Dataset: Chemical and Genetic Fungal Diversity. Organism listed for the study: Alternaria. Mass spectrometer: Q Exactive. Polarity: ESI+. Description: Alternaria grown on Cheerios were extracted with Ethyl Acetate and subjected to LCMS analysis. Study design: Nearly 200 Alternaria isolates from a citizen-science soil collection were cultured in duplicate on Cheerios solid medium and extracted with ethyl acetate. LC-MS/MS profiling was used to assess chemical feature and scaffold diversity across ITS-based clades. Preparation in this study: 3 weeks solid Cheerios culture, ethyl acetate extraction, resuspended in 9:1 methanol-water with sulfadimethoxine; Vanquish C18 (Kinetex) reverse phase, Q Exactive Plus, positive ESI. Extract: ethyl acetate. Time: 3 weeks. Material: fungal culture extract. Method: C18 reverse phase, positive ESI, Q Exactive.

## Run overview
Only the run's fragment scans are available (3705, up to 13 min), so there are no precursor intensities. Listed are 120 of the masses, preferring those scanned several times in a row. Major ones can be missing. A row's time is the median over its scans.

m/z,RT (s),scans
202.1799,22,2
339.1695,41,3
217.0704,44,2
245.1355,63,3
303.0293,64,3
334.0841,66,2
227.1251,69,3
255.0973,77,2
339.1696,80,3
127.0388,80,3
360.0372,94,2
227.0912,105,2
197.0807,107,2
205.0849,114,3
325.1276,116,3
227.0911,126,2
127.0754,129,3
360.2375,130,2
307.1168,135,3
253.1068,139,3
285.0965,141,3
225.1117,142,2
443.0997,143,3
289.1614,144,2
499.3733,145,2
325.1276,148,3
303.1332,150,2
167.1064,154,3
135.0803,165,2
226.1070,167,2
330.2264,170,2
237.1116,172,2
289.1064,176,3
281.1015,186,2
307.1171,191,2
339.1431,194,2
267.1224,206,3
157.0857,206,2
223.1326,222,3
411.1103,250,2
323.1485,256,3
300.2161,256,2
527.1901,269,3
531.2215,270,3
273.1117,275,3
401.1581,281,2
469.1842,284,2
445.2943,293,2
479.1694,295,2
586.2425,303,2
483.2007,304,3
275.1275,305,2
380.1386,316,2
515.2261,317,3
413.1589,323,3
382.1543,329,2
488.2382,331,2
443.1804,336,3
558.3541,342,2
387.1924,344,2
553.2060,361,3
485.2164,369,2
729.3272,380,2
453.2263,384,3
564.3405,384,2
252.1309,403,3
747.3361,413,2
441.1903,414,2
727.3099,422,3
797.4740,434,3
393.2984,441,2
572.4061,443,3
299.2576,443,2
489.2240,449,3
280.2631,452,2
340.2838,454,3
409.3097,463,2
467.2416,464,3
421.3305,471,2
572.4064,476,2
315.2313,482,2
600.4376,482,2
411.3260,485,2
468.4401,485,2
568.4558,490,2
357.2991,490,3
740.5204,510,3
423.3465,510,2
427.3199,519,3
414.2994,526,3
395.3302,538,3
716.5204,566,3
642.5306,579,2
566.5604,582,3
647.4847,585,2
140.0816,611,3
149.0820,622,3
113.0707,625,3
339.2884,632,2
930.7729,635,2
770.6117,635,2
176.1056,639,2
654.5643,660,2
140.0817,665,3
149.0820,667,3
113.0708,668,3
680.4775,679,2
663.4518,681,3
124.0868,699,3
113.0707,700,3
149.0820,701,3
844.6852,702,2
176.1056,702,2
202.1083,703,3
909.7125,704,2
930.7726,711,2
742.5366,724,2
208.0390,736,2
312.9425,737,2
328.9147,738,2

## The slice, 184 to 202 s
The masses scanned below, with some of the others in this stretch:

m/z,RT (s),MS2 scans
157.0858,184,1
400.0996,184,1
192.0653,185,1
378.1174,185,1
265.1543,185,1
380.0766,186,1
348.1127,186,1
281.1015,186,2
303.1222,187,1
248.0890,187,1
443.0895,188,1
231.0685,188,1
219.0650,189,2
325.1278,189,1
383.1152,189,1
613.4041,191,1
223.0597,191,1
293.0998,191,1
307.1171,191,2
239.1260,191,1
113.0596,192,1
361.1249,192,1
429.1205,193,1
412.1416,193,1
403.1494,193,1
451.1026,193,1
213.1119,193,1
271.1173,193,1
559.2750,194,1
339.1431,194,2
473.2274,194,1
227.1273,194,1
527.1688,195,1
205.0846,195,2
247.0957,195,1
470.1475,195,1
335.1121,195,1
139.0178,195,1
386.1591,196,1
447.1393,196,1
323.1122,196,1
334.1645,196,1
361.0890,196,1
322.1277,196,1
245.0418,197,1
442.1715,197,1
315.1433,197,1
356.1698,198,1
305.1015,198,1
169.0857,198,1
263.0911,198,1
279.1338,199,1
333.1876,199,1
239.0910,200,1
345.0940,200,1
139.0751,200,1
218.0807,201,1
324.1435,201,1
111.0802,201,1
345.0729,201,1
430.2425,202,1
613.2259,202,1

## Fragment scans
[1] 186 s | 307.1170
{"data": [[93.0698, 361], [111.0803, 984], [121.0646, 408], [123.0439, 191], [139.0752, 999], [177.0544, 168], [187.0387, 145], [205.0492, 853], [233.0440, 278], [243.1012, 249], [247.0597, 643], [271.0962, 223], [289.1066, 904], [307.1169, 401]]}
Composition C16H19O6+; not identified further.
Peak formulas, by exact mass:
  m/z 307.1169 C16H19O6+ (precursor)
  m/z 289.1066 C16H17O5+ loss of H2O
  m/z 271.0962 C16H15O4+ loss of 2 H2O
  m/z 247.0597 C13H11O5+ loss of C3H8O
  m/z 243.1012 C15H15O3+ loss of CH2O2 + H2O
  m/z 233.0440 C12H9O5+ loss of C4H10O
  m/z 205.0492 C11H9O4+ loss of C5H10O2
  m/z 187.0387 C11H7O3+ loss of C5H12O3
  m/z 177.0544 C10H9O3+ loss of C6H10O3
  m/z 139.0752 C8H11O2+ loss of C8H8O4
  m/z 123.0439 C7H7O2+ loss of C9H12O4
  m/z 121.0646 C8H9O+ loss of C8H10O5
  m/z 111.0803 C7H11O+ loss of C9H8O5
  m/z 93.0698 C7H9+

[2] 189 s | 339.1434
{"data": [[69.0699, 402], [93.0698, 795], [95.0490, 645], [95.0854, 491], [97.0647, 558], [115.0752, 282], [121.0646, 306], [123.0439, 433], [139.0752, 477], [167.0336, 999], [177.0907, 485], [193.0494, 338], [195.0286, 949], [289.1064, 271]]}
C17H23O7+; most likely C17H22O7 as [M+H]+. No structure assigned.
Peak formulas, by exact mass:
  m/z 289.1064 C16H17O5+
  m/z 195.0286 C9H7O5+ loss of C8H16O2
  m/z 193.0494 C10H9O4+ loss of C7H14O3
  m/z 177.0907 C11H13O2+ loss of C6H10O5
  m/z 167.0336 C8H7O4+ loss of C9H16O3
  m/z 139.0752 C8H11O2+
  m/z 123.0439 C7H7O2+
  m/z 121.0646 C8H9O+
  m/z 115.0752 C6H11O2+
  m/z 97.0647 C6H9O+
  m/z 95.0854 C7H11+
  m/z 95.0490 C6H7O+
  m/z 93.0698 C7H9+
  m/z 69.0699 C5H9+

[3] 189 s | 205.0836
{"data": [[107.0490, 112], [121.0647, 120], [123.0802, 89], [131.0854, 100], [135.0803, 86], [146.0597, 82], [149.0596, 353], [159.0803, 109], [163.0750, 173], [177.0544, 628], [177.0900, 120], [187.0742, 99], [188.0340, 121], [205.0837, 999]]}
Tentative composition C10H14NaO3+. This scan alone may not settle the call.

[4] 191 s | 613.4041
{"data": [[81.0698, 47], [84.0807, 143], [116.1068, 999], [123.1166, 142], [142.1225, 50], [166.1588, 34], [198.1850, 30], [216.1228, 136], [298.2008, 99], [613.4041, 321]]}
Tentative composition C32H57N2O9+.
Peak formulas, by exact mass:
  m/z 613.4041 C32H57N2O9+ (precursor)
  m/z 298.2008 C16H28NO4+
  m/z 216.1228 C10H18NO4+
  m/z 142.1225 C8H16NO+
  m/z 123.1166 C9H15+
  m/z 116.1068 C6H14NO+
  m/z 84.0807 C5H10N+
  m/z 81.0698 C6H9+

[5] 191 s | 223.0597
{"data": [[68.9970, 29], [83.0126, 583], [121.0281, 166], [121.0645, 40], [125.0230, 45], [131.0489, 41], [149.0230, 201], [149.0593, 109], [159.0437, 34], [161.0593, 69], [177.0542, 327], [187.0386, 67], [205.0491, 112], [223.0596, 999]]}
C11H11O5+; most likely C11H10O5 as [M+H]+. No structure assigned.
Peak formulas, by exact mass:
  m/z 223.0596 C11H11O5+ (precursor)
  m/z 205.0491 C11H9O4+ loss of H2O
  m/z 187.0386 C11H7O3+ loss of 2 H2O
  m/z 177.0542 C10H9O3+ loss of CH2O2
  m/z 161.0593 C10H9O2+ loss of CH2O3
  m/z 159.0437 C10H7O2+ loss of CH2O2 + H2O
  m/z 149.0593 C9H9O2+ loss of C2H2O3
  m/z 149.0230 C8H5O3+ loss of C3H6O2
  m/z 131.0489 C9H7O+ loss of C2H4O4
  m/z 125.0230 C6H5O3+ loss of C5H6O2
  m/z 121.0645 C8H9O+ loss of C3H2O4
  m/z 121.0281 C7H5O2+ loss of C4H6O3
  m/z 83.0126 C4H3O2+ loss of C7H8O3
  m/z 68.9970 C3HO2+ loss of C8H10O3

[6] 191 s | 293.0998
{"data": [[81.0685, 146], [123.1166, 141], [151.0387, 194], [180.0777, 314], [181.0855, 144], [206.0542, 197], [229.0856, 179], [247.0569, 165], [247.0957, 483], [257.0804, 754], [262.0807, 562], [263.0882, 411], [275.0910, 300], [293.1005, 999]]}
Tentative composition C13H18NaO6+. This ion alone may not settle the call.
Peak formulas, by exact mass:
  m/z 293.1005 C13H18NaO6+ (precursor)
  m/z 263.0882 C12H16NaO5+ loss of CH2O
  m/z 262.0807 C12H15NaO5+•
  m/z 247.0569 C11H12NaO5+ loss of C2H6O
  m/z 206.0542 C9H11NaO4+•
  m/z 181.0855 C10H13O3+ loss of C3H5NaO3
  m/z 180.0777 C10H12O3+•
  m/z 151.0387 C8H7O3+ loss of C5H11NaO3
  m/z 123.1166 C9H15+ loss of C4H3NaO6

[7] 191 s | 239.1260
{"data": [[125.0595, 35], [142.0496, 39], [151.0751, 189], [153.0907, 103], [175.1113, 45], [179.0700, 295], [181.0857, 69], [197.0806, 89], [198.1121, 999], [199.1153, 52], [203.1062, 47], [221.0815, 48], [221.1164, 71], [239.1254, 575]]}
Tentative composition C11H20NaO4+. This ion alone may not settle the call. Some main peaks are unassigned, so the spectrum may be mixed.

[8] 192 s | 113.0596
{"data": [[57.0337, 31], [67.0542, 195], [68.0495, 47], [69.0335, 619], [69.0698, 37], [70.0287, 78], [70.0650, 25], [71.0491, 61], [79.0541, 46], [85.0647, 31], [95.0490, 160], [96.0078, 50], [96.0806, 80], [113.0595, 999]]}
Composition C6H9O2+; not identified further.
Peak formulas, by exact mass:
  m/z 113.0595 C6H9O2+ (precursor)
  m/z 95.0490 C6H7O+ loss of H2O
  m/z 85.0647 C5H9O+ loss of CO
  m/z 71.0491 C4H7O+ loss of C2H2O
  m/z 69.0698 C5H9+ loss of CO2
  m/z 69.0335 C4H5O+ loss of C2H4O
  m/z 67.0542 C5H7+ loss of CH2O2
  m/z 57.0337 C3H5O+ loss of C3H4O
Possible structures for C6H10O3 [M+H-H2O]+ (probability):
  (Hydroxyethyl)methacrylate, C=C(C)C(=O)OCCO 0.14
  none of these 0.86

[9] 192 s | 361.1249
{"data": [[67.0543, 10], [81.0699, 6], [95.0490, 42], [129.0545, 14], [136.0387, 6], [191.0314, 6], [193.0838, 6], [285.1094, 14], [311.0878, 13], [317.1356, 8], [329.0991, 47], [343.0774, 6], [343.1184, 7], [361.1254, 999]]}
Comes out with scan 2, and together they fit one molecule, C17H22O7, as [M+H]+ there and [M+Na]+ here. So this ion is probably C17H22NaO7+.
Peak formulas, by exact mass:
  m/z 361.1254 C17H22NaO7+ (precursor)
  m/z 329.0991 C16H18NaO6+ loss of CH4O
  m/z 317.1356 C16H22NaO5+ loss of CO2
  m/z 285.1094 C15H18NaO4+ loss of C2H4O3
  m/z 193.0838 C9H14NaO3+ loss of C8H8O4
  m/z 191.0314 C8H8NaO4+ loss of C9H14O3
  m/z 129.0545 C6H9O3+
  m/z 95.0490 C6H7O+
  m/z 81.0699 C6H9+
  m/z 67.0543 C5H7+

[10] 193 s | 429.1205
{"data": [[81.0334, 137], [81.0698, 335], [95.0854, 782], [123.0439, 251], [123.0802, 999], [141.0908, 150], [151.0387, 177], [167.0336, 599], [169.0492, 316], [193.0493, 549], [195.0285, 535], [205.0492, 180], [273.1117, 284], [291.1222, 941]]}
C19H25O9S+; most likely C19H24O9S as [M+H]+. No structure assigned. Class: Macrolides and analogues.
Peak formulas, by exact mass:
  m/z 291.1222 C16H19O5+ loss of C3H6O4S
  m/z 273.1117 C16H17O4+ loss of C3H8O5S
  m/z 205.0492 C11H9O4+
  m/z 195.0285 C9H7O5+
  m/z 193.0493 C10H9O4+
  m/z 169.0492 C8H9O4+
  m/z 167.0336 C8H7O4+
  m/z 151.0387 C8H7O3+
  m/z 141.0908 C8H13O2+
  m/z 123.0802 C8H11O+
  m/z 123.0439 C7H7O2+
  m/z 95.0854 C7H11+
  m/z 81.0698 C6H9+
  m/z 81.0334 C5H5O+

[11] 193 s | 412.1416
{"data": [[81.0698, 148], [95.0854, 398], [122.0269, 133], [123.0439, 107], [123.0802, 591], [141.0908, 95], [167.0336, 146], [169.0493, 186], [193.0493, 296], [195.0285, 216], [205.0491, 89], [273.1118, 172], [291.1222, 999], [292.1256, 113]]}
C19H26NO7S+; most likely C19H25NO7S as [M+H]+. No structure assigned.
Peak formulas, by exact mass:
  m/z 291.1222 C16H19O5+ loss of C3H7NO2S
  m/z 273.1118 C16H17O4+ loss of C3H9NO3S
  m/z 205.0491 C11H9O4+
  m/z 195.0285 C9H7O5+
  m/z 193.0493 C10H9O4+
  m/z 169.0493 C8H9O4+
  m/z 167.0336 C8H7O4+
  m/z 141.0908 C8H13O2+
  m/z 123.0802 C8H11O+
  m/z 123.0439 C7H7O2+
  m/z 122.0269 C3H8NO2S+
  m/z 95.0854 C7H11+
  m/z 81.0698 C6H9+
Possible structures for C19H25NO7S [M+H]+ (probability):
  CC1CCCC(SCC(N)C(=O)O)CC(=O)c2c(O)cc(O)cc2CC(=O)O1 (in silico) 0.22
  none of these 0.78

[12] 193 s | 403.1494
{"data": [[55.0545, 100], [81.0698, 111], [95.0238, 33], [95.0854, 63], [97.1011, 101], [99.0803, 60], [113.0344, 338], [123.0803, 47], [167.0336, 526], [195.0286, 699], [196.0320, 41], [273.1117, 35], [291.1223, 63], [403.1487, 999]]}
C20H23N2O7+; most likely C20H22N2O7 as [M+H]+. No structure assigned.
Peak formulas, by exact mass:
  m/z 403.1487 C20H23N2O7+ (precursor)
  m/z 291.1223 C16H19O5+ loss of C4H4N2O2
  m/z 273.1117 C16H17O4+ loss of C4H6N2O3
  m/z 195.0286 C9H7O5+
  m/z 167.0336 C8H7O4+
  m/z 123.0803 C8H11O+
  m/z 113.0344 C4H5N2O2+
  m/z 99.0803 C6H11O+
  m/z 97.1011 C7H13+
  m/z 95.0854 C7H11+
  m/z 95.0238 C4H3N2O+
  m/z 81.0698 C6H9+
  m/z 55.0545 C4H7+

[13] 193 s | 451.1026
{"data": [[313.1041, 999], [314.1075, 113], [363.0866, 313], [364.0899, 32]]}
Comes out with scan 10, and together they fit one molecule, C19H24O9S, as [M+H]+ there and [M+Na]+ here. The ion is then C19H24NaO9S+.
Peak formulas, by exact mass:
  m/z 363.0866 C16H20NaO6S+ loss of C3H4O3
  m/z 313.1041 C16H18NaO5+ loss of C3H6O4S

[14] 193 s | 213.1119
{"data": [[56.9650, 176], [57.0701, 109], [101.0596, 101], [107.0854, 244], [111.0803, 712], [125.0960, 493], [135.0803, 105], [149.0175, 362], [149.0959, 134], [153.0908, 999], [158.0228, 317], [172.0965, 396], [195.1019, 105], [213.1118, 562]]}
C11H17O4+; most likely C11H16O4 as [M+H]+. No structure assigned.
Peak formulas, by exact mass:
  m/z 213.1118 C11H17O4+ (precursor)
  m/z 195.1019 C11H15O3+ loss of H2O
  m/z 153.0908 C9H13O2+ loss of C2H4O2
  m/z 149.0959 C10H13O+ loss of CH2O2 + H2O
  m/z 135.0803 C9H11O+ loss of C2H6O3
  m/z 125.0960 C8H13O+ loss of C3H4O3
  m/z 111.0803 C7H11O+ loss of C4H6O3
  m/z 107.0854 C8H11+ loss of C3H6O4
  m/z 101.0596 C5H9O2+ loss of C6H8O2
  m/z 57.0701 C4H9+ loss of C7H8O4

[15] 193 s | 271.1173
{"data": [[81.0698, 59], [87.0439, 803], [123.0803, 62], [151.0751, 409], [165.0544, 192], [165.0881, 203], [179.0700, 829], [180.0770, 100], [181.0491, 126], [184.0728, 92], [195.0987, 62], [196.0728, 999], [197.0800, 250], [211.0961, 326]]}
C13H19O6+; most likely C13H18O6 as [M+H]+. No structure assigned.
Peak formulas, by exact mass:
  m/z 211.0961 C11H15O4+ loss of C2H4O2
  m/z 197.0800 C10H13O4+ loss of C3H6O2
  m/z 196.0728 C10H12O4+•
  m/z 181.0491 C9H9O4+ loss of C4H10O2
  m/z 180.0770 C10H12O3+•
  m/z 179.0700 C10H11O3+ loss of C3H8O3
  m/z 165.0544 C9H9O3+ loss of C4H10O3
  m/z 151.0751 C9H11O2+ loss of C4H8O4
  m/z 123.0803 C8H11O+ loss of C5H8O5
  m/z 87.0439 C4H7O2+ loss of C9H12O4
  m/z 81.0698 C6H9+ loss of C7H10O6

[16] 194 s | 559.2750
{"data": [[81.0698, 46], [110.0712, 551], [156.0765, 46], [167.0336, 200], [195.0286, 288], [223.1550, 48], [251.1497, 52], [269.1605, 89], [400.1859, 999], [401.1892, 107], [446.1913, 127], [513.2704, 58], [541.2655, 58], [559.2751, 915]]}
C28H39N4O8+; most likely C28H38N4O8 as [M+H]+. No structure assigned. Class: Carboxylic acids and derivatives.
Peak formulas, by exact mass:
  m/z 559.2751 C28H39N4O8+ (precursor)
  m/z 541.2655 C28H37N4O7+ loss of H2O
  m/z 513.2704 C27H37N4O6+ loss of CH2O2
  m/z 446.1913 C22H28N3O7+ loss of C6H11NO
  m/z 400.1859 C21H26N3O5+ loss of C7H13NO3
  m/z 269.1605 C12H21N4O3+
  m/z 251.1497 C12H19N4O2+
  m/z 223.1550 C11H19N4O+
  m/z 195.0286 C9H7O5+
  m/z 167.0336 C8H7O4+
  m/z 156.0765 C6H10N3O2+
  m/z 110.0712 C5H8N3+
  m/z 81.0698 C6H9+

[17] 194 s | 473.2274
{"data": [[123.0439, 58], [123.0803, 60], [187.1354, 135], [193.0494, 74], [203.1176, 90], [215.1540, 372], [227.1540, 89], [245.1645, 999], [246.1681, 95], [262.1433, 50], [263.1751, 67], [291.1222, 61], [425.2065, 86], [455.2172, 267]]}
C25H33N2O7+; most likely C25H32N2O7 as [M+H]+. No structure assigned.
Peak formulas, by exact mass:
  m/z 455.2172 C25H31N2O6+ loss of H2O
  m/z 425.2065 C24H29N2O5+ loss of CH4O2
  m/z 291.1222 C16H19O5+ loss of C9H14N2O2
  m/z 263.1751 C15H23N2O2+
  m/z 262.1433 C15H20NO3+
  m/z 245.1645 C15H21N2O+
  m/z 227.1540 C15H19N2+
  m/z 215.1540 C14H19N2+
  m/z 203.1176 C12H15N2O+
  m/z 193.0494 C10H9O4+
  m/z 187.1354 C13H17N+•
  m/z 123.0803 C8H11O+
  m/z 123.0439 C7H7O2+

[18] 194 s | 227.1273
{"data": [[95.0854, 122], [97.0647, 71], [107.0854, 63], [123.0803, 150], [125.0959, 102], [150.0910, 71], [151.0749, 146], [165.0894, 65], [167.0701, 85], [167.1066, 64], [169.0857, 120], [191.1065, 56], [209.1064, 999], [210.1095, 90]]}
C12H19O4+; most likely C12H18O4 as [M+H]+. No structure assigned.

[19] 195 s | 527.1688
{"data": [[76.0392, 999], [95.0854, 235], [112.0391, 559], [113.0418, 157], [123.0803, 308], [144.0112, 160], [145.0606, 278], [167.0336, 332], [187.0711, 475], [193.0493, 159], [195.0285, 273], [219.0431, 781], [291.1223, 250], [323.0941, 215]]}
Low-mass fragments fit 145.0606 C5H9N2O3+, 123.0803 C8H11O+, 112.0391 C5H6NO2+, 95.0854 C7H11+, 76.0392 C2H6NO2+.

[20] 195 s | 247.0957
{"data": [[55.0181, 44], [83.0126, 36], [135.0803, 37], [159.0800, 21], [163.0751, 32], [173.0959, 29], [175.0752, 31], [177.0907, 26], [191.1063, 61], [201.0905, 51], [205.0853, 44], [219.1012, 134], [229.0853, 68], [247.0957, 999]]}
Composition C14H15O4+; not identified further.
Peak formulas, by exact mass:
  m/z 247.0957 C14H15O4+ (precursor)
  m/z 229.0853 C14H13O3+ loss of H2O
  m/z 219.1012 C13H15O3+ loss of CO
  m/z 205.0853 C12H13O3+ loss of C2H2O
  m/z 201.0905 C13H13O2+ loss of CH2O2
  m/z 191.1063 C12H15O2+ loss of C2O2
  m/z 177.0907 C11H13O2+ loss of C3H2O2
  m/z 175.0752 C11H11O2+ loss of C3H4O2
  m/z 173.0959 C12H13O+ loss of C2H2O3
  m/z 163.0751 C10H11O2+ loss of C4H4O2
  m/z 159.0800 C11H11O+ loss of C3H4O3
  m/z 135.0803 C9H11O+ loss of C5H4O3
  m/z 83.0126 C4H3O2+ loss of C10H12O2
  m/z 55.0181 C3H3O+ loss of C11H12O3

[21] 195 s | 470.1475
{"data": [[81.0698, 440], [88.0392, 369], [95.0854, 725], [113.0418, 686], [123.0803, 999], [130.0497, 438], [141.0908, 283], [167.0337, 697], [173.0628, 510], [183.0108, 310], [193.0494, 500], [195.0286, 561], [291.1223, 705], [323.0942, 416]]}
C21H28NO9S+; most likely C21H27NO9S as [M+H]+. No structure assigned.
Peak formulas, by exact mass:
  m/z 323.0942 C16H19O5S+ loss of C5H9NO4
  m/z 291.1223 C16H19O5+ loss of C5H9NO4S
  m/z 195.0286 C9H7O5+
  m/z 193.0494 C10H9O4+
  m/z 183.0108 C8H7O3S+
  m/z 173.0628 C8H13O2S+
  m/z 167.0337 C8H7O4+
  m/z 141.0908 C8H13O2+
  m/z 130.0497 C5H8NO3+
  m/z 123.0803 C8H11O+
  m/z 113.0418 C6H9S+
  m/z 95.0854 C7H11+
  m/z 88.0392 C3H6NO2+
  m/z 81.0698 C6H9+
Possible structures for C21H27NO9S [M+H]+ (probability):
  CC(=O)NC(CS(=O)C1CCCC(C)OC(=O)Cc2cc(O)cc(O)c2C(=O)C1)C(=O)O (in silico) 0.21
  none of these 0.79

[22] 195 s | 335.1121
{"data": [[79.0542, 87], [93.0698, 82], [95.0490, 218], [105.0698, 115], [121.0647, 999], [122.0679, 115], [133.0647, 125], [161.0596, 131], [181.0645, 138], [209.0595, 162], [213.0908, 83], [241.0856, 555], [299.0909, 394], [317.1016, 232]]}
Tentative composition C17H19O7+.
Peak formulas, by exact mass:
  m/z 317.1016 C17H17O6+ loss of H2O
  m/z 299.0909 C17H15O5+ loss of 2 H2O
  m/z 241.0856 C15H13O3+ loss of C2H6O4
  m/z 213.0908 C14H13O2+ loss of C3H6O5
  m/z 209.0595 C14H9O2+
  m/z 181.0645 C13H9O+ loss of C4H10O6
  m/z 161.0596 C10H9O2+ loss of C7H10O5
  m/z 133.0647 C9H9O+
  m/z 121.0647 C8H9O+
  m/z 105.0698 C8H9+
  m/z 95.0490 C6H7O+
  m/z 93.0698 C7H9+
  m/z 79.0542 C6H7+

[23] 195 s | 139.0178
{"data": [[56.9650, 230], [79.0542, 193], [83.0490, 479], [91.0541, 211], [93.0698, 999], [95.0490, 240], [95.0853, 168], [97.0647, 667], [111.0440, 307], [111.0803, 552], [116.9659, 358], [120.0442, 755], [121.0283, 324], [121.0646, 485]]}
Unassigned.

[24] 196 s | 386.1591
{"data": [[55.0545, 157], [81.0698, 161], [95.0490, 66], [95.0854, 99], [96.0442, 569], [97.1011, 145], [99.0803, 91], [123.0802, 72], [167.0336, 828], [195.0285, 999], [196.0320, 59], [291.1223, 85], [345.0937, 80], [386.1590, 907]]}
C21H24NO6+; most likely C21H23NO6 as [M+H]+. No structure assigned.
Peak formulas, by exact mass:
  m/z 386.1590 C21H24NO6+ (precursor)
  m/z 291.1223 C16H19O5+ loss of C5H5NO
  m/z 195.0285 C9H7O5+ loss of C12H17NO
  m/z 167.0336 C8H7O4+
  m/z 123.0802 C8H11O+
  m/z 99.0803 C6H11O+
  m/z 97.1011 C7H13+
  m/z 96.0442 C5H6NO+
  m/z 95.0854 C7H11+
  m/z 95.0490 C6H7O+
  m/z 81.0698 C6H9+
  m/z 55.0545 C4H7+

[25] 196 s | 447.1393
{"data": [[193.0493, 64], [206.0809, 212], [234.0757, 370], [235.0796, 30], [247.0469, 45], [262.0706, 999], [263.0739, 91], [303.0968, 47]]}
C21H22N2O9, seen as [M+H]+. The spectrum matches Trichodermamide C, COc1ccc2cc(N(C)C(=O)C3=NOC4C(O)C=CC(O)C4(O)C3)c(=O)oc2c1OC (MSI level 2).
Peak formulas, by exact mass:
  m/z 303.0968 C15H15N2O5+ loss of C6H8O4
  m/z 262.0706 C13H12NO5+ from *C(=O)N(C)c1cc2ccc(OC)c(OC)c2oc1=O
  m/z 234.0757 C12H12NO4+ from *N(C)c1cc2ccc(OC)c(OC)c2oc1=O
  m/z 206.0809 C11H12NO3+
  m/z 193.0493 C10H9O4+

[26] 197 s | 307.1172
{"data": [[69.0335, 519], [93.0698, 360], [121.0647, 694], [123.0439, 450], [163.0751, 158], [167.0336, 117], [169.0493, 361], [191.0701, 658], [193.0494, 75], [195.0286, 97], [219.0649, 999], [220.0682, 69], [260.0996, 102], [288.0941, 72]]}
Tentative composition C16H19O6+.
Peak formulas, by exact mass:
  m/z 219.0649 C12H11O4+ loss of C4H8O2
  m/z 195.0286 C9H7O5+ loss of C7H12O
  m/z 193.0494 C10H9O4+ loss of C6H10O2
  m/z 191.0701 C11H11O3+ loss of C5H8O3
  m/z 169.0493 C8H9O4+ loss of C8H10O2
  m/z 167.0336 C8H7O4+ loss of C8H12O2
  m/z 163.0751 C10H11O2+ loss of C6H8O4
  m/z 123.0439 C7H7O2+ loss of C9H12O4
  m/z 121.0647 C8H9O+ loss of C8H10O5
  m/z 93.0698 C7H9+
  m/z 69.0335 C4H5O+

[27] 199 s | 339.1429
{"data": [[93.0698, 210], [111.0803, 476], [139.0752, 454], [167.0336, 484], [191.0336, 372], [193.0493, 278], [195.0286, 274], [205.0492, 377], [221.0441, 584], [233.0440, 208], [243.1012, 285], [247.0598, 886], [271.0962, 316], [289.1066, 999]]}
C17H23O7+; most likely C17H22O7 as [M+H]+. No structure assigned.
Peak formulas, by exact mass:
  m/z 289.1066 C16H17O5+
  m/z 271.0962 C16H15O4+
  m/z 243.1012 C15H15O3+
  m/z 221.0441 C11H9O5+ loss of C6H14O2
  m/z 205.0492 C11H9O4+ loss of C6H14O3
  m/z 195.0286 C9H7O5+ loss of C8H16O2
  m/z 193.0493 C10H9O4+ loss of C7H14O3
  m/z 191.0336 C10H7O4+ loss of C7H16O3
  m/z 167.0336 C8H7O4+ loss of C9H16O3
  m/z 139.0752 C8H11O2+
  m/z 111.0803 C7H11O+
  m/z 93.0698 C7H9+

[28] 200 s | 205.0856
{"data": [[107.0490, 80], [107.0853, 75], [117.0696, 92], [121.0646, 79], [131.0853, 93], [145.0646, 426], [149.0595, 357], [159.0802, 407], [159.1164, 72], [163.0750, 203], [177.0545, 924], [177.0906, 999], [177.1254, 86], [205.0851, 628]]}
Composition C12H13O3+; not identified further.
Peak formulas, by exact mass:
  m/z 205.0851 C12H13O3+ (precursor)
  m/z 177.0906 C11H13O2+ loss of CO
  m/z 177.0545 C10H9O3+ loss of C2H4
  m/z 163.0750 C10H11O2+ loss of C2H2O
  m/z 159.0802 C11H11O+ loss of CH2O2
  m/z 149.0595 C9H9O2+ loss of C3H4O
  m/z 145.0646 C10H9O+ loss of C2H4O2
  m/z 131.0853 C10H11+ loss of C2H2O3
  m/z 121.0646 C8H9O+ loss of C4H4O2
  m/z 117.0696 C9H9+ loss of C3H4O3
  m/z 107.0853 C8H11+ loss of C4H2O3
  m/z 107.0490 C7H7O+ loss of C5H6O2

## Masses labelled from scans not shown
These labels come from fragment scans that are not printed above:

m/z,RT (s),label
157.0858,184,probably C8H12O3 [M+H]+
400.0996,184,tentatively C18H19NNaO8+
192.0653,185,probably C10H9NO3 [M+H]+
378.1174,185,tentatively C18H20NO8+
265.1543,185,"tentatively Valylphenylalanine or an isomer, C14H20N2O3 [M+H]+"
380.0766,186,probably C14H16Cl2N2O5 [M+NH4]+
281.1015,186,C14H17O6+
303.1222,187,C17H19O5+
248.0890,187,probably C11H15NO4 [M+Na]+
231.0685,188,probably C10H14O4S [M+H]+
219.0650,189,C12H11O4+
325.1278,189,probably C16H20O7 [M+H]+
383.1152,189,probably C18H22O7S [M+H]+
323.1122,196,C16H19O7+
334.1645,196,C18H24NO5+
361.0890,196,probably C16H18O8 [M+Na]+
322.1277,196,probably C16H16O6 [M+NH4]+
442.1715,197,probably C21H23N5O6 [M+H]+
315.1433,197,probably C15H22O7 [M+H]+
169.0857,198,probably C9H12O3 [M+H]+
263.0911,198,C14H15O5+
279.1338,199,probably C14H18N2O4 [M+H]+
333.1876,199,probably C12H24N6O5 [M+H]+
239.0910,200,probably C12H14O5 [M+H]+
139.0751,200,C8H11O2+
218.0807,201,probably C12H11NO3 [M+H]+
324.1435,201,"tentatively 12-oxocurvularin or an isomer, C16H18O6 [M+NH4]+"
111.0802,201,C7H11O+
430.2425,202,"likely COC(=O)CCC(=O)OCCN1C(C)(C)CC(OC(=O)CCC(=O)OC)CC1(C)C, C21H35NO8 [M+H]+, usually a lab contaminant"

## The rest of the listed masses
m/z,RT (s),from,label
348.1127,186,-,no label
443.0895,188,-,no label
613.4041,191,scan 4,tentatively C32H57N2O9+
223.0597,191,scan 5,probably C11H10O5 [M+H]+
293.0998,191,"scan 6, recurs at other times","tentatively C13H18NaO6+ (perhaps background, or a peak's tail)"
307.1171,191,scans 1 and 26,C16H19O6+
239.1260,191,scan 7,tentatively C11H20NaO4+ (the spectrum may be mixed)
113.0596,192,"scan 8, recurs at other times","C6H9O2+ (perhaps background, or a peak's tail)"
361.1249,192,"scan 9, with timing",probably [M+Na]+ of the molecule that gives 339.1431 (C17H22O7)
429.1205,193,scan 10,probably C19H24O9S [M+H]+
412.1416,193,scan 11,probably C19H25NO7S [M+H]+
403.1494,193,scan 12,probably C20H22N2O7 [M+H]+
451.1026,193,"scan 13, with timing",probably [M+Na]+ of the molecule that gives 429.1205 (C19H24O9S)
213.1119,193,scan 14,probably C11H16O4 [M+H]+
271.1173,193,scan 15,probably C13H18O6 [M+H]+
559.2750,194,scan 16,probably C28H38N4O8 [M+H]+
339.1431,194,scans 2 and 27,probably C17H22O7 [M+H]+
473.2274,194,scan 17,probably C25H32N2O7 [M+H]+
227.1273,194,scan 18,probably C12H18O4 [M+H]+
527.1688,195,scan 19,no label
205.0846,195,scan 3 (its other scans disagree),tentatively C10H14NaO3+
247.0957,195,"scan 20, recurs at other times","C14H15O4+ (perhaps background, or a peak's tail)"
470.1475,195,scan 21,probably C21H27NO9S [M+H]+
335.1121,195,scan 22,tentatively C17H19O7+
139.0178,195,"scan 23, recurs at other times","no label (perhaps background, or a peak's tail)"
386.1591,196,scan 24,probably C21H23NO6 [M+H]+
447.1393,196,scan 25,"putatively Trichodermamide C, C21H22N2O9 [M+H]+"
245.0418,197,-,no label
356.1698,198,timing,probably [M+NH4]+ of the molecule that gives 339.1431 (C17H22O7)
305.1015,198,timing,probably [M+H]+ of the molecule that gives 322.1277 (C16H16O6)
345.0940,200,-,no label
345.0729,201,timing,probably [M+K]+ of the molecule that gives 324.1435 (tentatively 12-oxocurvularin or an isomer)
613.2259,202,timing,probably [2M+H]+ of the molecule that gives 324.1435 (tentatively 12-oxocurvularin or an isomer)

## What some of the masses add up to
- At 193 s, 2 masses probably come from one molecule, C19H24O9S: 429.1205 [M+H]+ and 451.1026 [M+Na]+.
- At 194 s, 3 masses probably come from one molecule, C17H22O7: 339.1431 [M+H]+, 361.1249 [M+Na]+ and 356.1698 [M+NH4]+.
- At 196 s, 2 masses probably come from one molecule, C16H16O6: 322.1277 [M+NH4]+ and 305.1015 [M+H]+.
- At 201 s, 3 masses probably come from one molecule, tentatively 12-oxocurvularin or an isomer (C16H18O6): 324.1435 [M+NH4]+, 345.0729 [M+K]+ and 613.2259 [2M+H]+.